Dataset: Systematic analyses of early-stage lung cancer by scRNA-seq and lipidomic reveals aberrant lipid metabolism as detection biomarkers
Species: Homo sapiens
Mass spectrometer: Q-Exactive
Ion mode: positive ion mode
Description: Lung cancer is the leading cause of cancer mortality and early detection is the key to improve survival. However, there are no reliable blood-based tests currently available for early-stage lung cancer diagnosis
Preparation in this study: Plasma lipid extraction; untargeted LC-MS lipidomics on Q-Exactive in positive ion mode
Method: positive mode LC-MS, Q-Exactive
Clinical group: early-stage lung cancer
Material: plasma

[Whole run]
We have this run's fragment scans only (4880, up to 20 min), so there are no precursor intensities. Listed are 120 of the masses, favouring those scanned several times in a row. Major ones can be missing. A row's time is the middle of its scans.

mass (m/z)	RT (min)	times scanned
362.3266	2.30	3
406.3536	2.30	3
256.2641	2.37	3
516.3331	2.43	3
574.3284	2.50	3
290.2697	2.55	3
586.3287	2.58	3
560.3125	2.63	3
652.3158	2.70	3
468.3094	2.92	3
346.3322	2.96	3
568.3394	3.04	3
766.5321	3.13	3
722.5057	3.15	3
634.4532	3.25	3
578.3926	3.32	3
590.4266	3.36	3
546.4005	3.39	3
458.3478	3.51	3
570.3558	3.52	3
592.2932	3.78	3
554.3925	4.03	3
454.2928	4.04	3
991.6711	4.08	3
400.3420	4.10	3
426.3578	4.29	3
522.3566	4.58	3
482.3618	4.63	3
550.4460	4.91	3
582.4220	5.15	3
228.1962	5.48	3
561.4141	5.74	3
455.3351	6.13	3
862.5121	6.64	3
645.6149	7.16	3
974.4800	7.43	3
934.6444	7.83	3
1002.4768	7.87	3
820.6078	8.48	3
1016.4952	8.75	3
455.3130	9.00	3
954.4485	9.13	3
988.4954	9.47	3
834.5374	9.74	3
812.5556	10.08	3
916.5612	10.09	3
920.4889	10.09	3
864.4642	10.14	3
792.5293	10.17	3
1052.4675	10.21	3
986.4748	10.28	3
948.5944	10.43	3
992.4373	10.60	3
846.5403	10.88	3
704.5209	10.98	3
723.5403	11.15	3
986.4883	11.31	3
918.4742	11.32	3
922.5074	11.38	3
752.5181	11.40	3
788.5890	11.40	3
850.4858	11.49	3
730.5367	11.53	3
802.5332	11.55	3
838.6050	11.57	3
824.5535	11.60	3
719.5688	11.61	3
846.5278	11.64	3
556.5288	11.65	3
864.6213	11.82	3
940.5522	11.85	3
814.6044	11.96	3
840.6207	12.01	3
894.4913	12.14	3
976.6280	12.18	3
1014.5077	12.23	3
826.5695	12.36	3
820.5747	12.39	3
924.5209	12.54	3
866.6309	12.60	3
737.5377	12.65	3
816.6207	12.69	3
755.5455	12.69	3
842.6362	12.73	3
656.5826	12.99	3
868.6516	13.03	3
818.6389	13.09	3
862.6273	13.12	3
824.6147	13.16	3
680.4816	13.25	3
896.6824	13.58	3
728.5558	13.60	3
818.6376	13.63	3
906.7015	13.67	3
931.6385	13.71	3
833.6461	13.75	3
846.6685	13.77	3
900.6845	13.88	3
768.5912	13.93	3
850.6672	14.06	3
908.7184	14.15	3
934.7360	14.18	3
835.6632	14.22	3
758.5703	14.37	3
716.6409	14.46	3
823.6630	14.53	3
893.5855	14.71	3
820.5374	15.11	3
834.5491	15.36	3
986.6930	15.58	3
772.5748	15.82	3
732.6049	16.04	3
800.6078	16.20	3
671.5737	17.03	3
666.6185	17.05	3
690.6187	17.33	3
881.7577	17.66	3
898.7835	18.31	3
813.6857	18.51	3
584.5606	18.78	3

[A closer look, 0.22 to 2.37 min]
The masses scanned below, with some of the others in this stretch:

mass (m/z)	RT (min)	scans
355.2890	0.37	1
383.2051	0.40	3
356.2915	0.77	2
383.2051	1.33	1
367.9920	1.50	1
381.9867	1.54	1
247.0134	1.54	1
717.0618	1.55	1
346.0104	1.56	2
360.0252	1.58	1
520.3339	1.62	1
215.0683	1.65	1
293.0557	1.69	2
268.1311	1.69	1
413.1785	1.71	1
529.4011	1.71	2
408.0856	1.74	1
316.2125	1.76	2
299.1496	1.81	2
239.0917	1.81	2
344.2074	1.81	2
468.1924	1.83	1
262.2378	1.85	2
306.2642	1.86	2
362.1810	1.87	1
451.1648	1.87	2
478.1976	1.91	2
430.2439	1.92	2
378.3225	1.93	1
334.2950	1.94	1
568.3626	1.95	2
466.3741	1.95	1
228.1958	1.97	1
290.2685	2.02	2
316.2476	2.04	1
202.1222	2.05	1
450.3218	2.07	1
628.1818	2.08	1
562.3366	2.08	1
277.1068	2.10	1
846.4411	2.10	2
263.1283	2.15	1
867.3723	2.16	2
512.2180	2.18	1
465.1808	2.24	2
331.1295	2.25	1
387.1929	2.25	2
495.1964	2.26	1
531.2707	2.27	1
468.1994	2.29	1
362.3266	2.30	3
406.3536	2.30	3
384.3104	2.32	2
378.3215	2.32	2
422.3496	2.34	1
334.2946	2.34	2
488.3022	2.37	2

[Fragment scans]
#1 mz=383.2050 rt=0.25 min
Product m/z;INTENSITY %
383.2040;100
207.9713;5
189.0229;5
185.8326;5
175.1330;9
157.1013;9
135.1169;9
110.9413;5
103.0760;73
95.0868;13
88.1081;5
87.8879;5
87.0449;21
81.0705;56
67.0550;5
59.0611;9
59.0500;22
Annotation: Low-mass fragments fit 95.0868 C7H11+, 87.0449 C4H7O2+, 81.0705 C6H9+, 59.0611 C2H7N2+, 59.0500 C3H7O+.

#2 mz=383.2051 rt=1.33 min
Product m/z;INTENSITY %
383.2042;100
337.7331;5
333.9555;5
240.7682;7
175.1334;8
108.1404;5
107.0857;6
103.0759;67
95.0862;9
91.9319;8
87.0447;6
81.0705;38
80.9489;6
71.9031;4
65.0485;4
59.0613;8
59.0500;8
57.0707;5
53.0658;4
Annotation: Low-mass fragments fit 107.0857 C8H11+, 95.0862 C7H11+, 81.0705 C6H9+, 59.0613 C2H7N2+, 59.0500 C3H7O+. Tentative formulas, best first: C20H31O7+, score 0.23.

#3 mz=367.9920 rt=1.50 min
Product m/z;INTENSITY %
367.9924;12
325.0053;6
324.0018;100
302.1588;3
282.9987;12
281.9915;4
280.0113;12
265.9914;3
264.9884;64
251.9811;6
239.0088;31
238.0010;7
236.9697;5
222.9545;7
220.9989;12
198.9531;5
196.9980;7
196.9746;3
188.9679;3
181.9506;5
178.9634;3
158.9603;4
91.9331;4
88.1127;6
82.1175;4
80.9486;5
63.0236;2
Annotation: Probably not a sample metabolite as such: iron adduct ion, FeC9H14NO11+. (p = 0.80)

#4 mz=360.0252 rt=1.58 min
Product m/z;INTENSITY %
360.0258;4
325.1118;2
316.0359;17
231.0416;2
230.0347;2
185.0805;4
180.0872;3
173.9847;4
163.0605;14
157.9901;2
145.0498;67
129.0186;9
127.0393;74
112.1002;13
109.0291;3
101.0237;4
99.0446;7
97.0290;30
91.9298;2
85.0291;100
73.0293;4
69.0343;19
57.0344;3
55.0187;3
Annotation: Losses from the precursor: CO2 to 316.0359. Low-mass fragments fit 85.0291 C4H5O2+.

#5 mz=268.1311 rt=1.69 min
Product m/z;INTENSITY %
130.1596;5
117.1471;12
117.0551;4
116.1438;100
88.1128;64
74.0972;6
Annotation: Low-mass fragments fit 116.1438 C7H18N+, 88.1128 C5H14N+, 74.0972 C4H12N+. Tentative formulas, best first: C10H23NO5P+, score 0.38.

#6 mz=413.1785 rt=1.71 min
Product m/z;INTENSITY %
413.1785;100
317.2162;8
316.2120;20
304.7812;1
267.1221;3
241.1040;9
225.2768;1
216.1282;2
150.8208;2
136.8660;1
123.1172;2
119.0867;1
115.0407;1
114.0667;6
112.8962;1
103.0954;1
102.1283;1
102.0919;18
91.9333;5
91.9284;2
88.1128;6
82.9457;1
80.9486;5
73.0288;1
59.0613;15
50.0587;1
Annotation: Losses from the precursor: C6H10O4 to 267.1221. Composition C18H30NaO9+; not identified further. This ion alone may not settle the call.

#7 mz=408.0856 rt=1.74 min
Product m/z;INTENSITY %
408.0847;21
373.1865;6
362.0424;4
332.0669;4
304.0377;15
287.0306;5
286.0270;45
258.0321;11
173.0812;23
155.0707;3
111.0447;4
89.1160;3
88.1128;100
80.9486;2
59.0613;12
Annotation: Likely formula C19H18ClNO7 ([M+H]+, ion C19H19ClNO7+).

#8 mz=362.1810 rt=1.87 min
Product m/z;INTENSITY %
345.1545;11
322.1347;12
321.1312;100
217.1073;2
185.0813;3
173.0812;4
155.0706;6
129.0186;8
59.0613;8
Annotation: Losses from the precursor: NH3 to 345.1545. Low-mass fragments fit 59.0613 C2H7N2+.

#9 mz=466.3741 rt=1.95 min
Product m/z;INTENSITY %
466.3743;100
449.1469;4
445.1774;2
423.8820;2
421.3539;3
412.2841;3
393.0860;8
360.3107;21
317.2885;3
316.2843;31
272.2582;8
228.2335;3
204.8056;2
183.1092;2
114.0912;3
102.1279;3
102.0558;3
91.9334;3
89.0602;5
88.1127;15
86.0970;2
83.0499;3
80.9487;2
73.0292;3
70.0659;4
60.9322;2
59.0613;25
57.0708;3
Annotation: Losses from the precursor: CH3NO to 421.3539. Tentative composition C24H52NO7+. (p = 0.53)

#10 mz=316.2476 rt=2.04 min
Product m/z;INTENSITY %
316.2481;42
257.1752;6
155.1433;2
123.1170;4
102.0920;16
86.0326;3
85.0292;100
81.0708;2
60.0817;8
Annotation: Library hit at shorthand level: CAR 10:0 | C17H33NO4 | [M+H]+.

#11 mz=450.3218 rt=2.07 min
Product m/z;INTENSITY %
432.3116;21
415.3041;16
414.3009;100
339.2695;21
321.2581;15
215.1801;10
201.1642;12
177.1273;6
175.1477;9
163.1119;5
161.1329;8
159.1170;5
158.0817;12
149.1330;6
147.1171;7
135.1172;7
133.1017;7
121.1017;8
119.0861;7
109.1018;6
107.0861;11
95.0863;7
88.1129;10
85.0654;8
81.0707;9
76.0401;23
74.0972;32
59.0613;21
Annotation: Assigned ions: 414.3009 C26H40NO3+, 339.2695 C24H35O+, 76.0401 C2H6NO2+. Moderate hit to Glycoursodeoxycholic acid, CC(CCC(=O)NCC(=O)O)C1CCC2C3C(O)CC4CC(O)CCC4(C)C3CCC12C; C26H43NO5 as [M+H]+. The formula is firmer than the structure. The isomer glycodeoxycholic acid (CC(CCC(=O)NCC(=O)O)C1CCC2C3CCC4CC(O)CCC4(C)C3CC(O)C12C) fits about as well.

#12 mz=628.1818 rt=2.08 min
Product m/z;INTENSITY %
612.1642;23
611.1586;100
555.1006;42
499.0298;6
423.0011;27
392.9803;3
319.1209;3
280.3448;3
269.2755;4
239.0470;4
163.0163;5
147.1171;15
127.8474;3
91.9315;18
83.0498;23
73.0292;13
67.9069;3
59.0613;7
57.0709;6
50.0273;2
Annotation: Losses from the precursor: NH3 to 611.1586. Tentative formulas, best first: C26H31FN3O14+, score 0.55; C28H37BrF2N3O6+, score 0.14; C29H30N3O13+, score 0.10. Assuming C26H31FN3O14+: assigned product ions: 611.1586 C26H28FN2O14+, 423.0011 C17H8FO12+.

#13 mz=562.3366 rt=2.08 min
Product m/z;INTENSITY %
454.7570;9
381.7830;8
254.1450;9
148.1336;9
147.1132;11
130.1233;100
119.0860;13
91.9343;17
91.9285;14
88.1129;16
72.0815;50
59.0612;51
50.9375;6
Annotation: Low-mass fragments fit 148.1336 C7H18NO2+, 119.0860 C9H11+, 88.1129 C5H14N+, 72.0815 C4H10N+, 59.0612 C2H7N2+.

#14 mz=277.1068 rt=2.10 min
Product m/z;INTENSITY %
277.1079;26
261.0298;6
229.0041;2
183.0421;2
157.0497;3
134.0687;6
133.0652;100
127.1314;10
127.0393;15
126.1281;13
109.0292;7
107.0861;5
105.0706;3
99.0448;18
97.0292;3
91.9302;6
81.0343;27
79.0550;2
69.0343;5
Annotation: Peaks explained: 133.0652 C9H9O+, 81.0343 C5H5O+. Composition C15H17O5+; not identified further. (p = 0.99)

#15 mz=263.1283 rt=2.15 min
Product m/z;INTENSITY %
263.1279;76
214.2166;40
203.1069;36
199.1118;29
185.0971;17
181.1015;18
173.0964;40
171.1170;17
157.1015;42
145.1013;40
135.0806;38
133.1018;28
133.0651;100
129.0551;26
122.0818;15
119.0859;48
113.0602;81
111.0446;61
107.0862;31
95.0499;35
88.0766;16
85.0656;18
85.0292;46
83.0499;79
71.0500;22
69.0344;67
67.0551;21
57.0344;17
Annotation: Composition C15H19O4+; not identified further. (p = 0.99)

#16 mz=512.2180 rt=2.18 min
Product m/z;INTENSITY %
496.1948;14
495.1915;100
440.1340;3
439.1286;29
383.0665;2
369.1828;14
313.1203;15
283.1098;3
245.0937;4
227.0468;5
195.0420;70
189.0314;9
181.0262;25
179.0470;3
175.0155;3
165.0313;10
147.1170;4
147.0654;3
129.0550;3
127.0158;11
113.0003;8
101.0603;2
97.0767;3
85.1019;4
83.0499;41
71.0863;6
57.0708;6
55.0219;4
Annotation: Losses from the precursor: NH3 to 495.1915. Low-mass fragments fit 71.0863 C5H11+, 57.0708 C4H9+. Tentative formulas, best first: C30H30N3O5+, score 0.49; C21H40NO9P2+, score 0.15; C25H35N3NaO5S+, score 0.10.

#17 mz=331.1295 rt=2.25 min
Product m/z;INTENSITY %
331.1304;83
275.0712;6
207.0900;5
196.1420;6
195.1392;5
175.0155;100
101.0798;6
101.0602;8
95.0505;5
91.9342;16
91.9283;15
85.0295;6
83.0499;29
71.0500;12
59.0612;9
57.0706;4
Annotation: Low-mass fragments fit 85.0295 C4H5O2+, 59.0612 C2H7N2+. Tentative formulas, best first: C17H19N2O5+, score 0.32.

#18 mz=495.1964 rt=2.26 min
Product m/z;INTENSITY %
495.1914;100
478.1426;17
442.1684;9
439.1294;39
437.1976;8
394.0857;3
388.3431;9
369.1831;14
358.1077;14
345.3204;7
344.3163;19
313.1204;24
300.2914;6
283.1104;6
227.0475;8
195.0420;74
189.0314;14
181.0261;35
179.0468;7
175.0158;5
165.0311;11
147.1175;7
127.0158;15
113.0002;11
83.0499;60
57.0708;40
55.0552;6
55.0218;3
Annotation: Low-mass fragments fit 147.1175 C11H15+, 57.0708 C4H9+, 55.0552 C4H7+.

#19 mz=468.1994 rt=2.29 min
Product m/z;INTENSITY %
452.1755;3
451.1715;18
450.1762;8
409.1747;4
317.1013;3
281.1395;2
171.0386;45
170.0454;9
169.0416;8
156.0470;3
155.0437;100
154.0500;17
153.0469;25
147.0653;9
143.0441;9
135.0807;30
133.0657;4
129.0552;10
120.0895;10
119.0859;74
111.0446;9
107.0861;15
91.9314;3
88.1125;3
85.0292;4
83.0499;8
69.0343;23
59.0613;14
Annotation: Low-mass fragments fit 119.0859 C9H11+, 107.0861 C8H11+, 59.0613 C2H7N2+. Tentative formulas, best first: C22H26N7O5+, score 0.12.

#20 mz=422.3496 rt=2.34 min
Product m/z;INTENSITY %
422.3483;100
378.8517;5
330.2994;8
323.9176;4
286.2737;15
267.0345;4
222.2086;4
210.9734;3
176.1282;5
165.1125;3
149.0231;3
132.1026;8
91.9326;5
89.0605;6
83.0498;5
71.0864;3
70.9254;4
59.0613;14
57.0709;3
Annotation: Tentative composition C22H48NO6+. This scan alone may not settle the call. (p = 0.74)

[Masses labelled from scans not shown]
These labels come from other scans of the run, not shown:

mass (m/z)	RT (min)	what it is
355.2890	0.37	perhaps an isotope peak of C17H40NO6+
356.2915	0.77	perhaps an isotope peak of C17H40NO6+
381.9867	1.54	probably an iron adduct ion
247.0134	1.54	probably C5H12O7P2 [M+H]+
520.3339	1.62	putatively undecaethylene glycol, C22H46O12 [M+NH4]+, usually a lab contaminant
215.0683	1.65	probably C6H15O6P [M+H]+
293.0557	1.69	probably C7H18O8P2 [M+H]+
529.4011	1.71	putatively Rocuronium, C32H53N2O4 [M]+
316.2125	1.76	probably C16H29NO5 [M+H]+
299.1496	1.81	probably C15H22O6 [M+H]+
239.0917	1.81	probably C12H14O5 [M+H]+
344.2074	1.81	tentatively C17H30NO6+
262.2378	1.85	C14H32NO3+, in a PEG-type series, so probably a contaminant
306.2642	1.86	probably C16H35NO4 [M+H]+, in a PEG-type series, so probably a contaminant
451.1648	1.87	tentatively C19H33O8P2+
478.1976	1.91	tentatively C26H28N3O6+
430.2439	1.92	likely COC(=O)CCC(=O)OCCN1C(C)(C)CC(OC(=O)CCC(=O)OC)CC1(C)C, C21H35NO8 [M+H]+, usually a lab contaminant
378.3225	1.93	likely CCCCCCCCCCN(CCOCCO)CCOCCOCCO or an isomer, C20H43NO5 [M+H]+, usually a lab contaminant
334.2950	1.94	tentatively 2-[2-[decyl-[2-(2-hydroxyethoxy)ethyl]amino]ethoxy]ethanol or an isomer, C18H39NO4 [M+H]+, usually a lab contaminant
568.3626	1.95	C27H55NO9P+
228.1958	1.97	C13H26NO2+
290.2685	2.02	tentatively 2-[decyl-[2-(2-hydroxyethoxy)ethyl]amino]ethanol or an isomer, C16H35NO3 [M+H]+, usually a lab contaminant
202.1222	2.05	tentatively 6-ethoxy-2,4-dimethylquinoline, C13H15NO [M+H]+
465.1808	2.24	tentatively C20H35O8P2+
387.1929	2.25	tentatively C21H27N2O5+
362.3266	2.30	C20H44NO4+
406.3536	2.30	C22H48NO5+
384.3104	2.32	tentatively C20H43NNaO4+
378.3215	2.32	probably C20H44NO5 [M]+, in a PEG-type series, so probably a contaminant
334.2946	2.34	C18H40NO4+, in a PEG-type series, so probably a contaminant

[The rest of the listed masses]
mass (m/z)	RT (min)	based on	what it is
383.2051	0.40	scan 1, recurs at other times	not assigned (perhaps background, or a peak's tail)
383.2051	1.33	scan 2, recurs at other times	not assigned (perhaps background, or a peak's tail)
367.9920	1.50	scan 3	probably an iron adduct ion
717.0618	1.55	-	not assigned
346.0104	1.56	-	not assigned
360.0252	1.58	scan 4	not assigned
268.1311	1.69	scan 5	not assigned
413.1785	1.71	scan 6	probably C18H30NaO9+
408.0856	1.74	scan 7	probably C19H18ClNO7 [M+H]+
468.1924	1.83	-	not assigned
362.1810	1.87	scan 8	not assigned
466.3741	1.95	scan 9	tentatively C24H52NO7+, in a PEG-type series, so probably a contaminant
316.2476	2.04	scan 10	putatively CAR 10:0, C17H33NO4 [M+H]+
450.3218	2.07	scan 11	tentatively Glycoursodeoxycholic acid or an isomer, C26H43NO5 [M+H]+
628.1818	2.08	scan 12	not assigned
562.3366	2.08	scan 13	not assigned
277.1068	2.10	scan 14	C15H17O5+
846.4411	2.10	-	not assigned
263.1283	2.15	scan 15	C15H19O4+
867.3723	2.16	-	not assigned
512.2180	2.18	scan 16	not assigned
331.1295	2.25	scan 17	not assigned
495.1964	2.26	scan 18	not assigned
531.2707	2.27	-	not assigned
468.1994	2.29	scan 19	not assigned
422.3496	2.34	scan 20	tentatively C22H48NO6+, in a PEG-type series, so probably a contaminant
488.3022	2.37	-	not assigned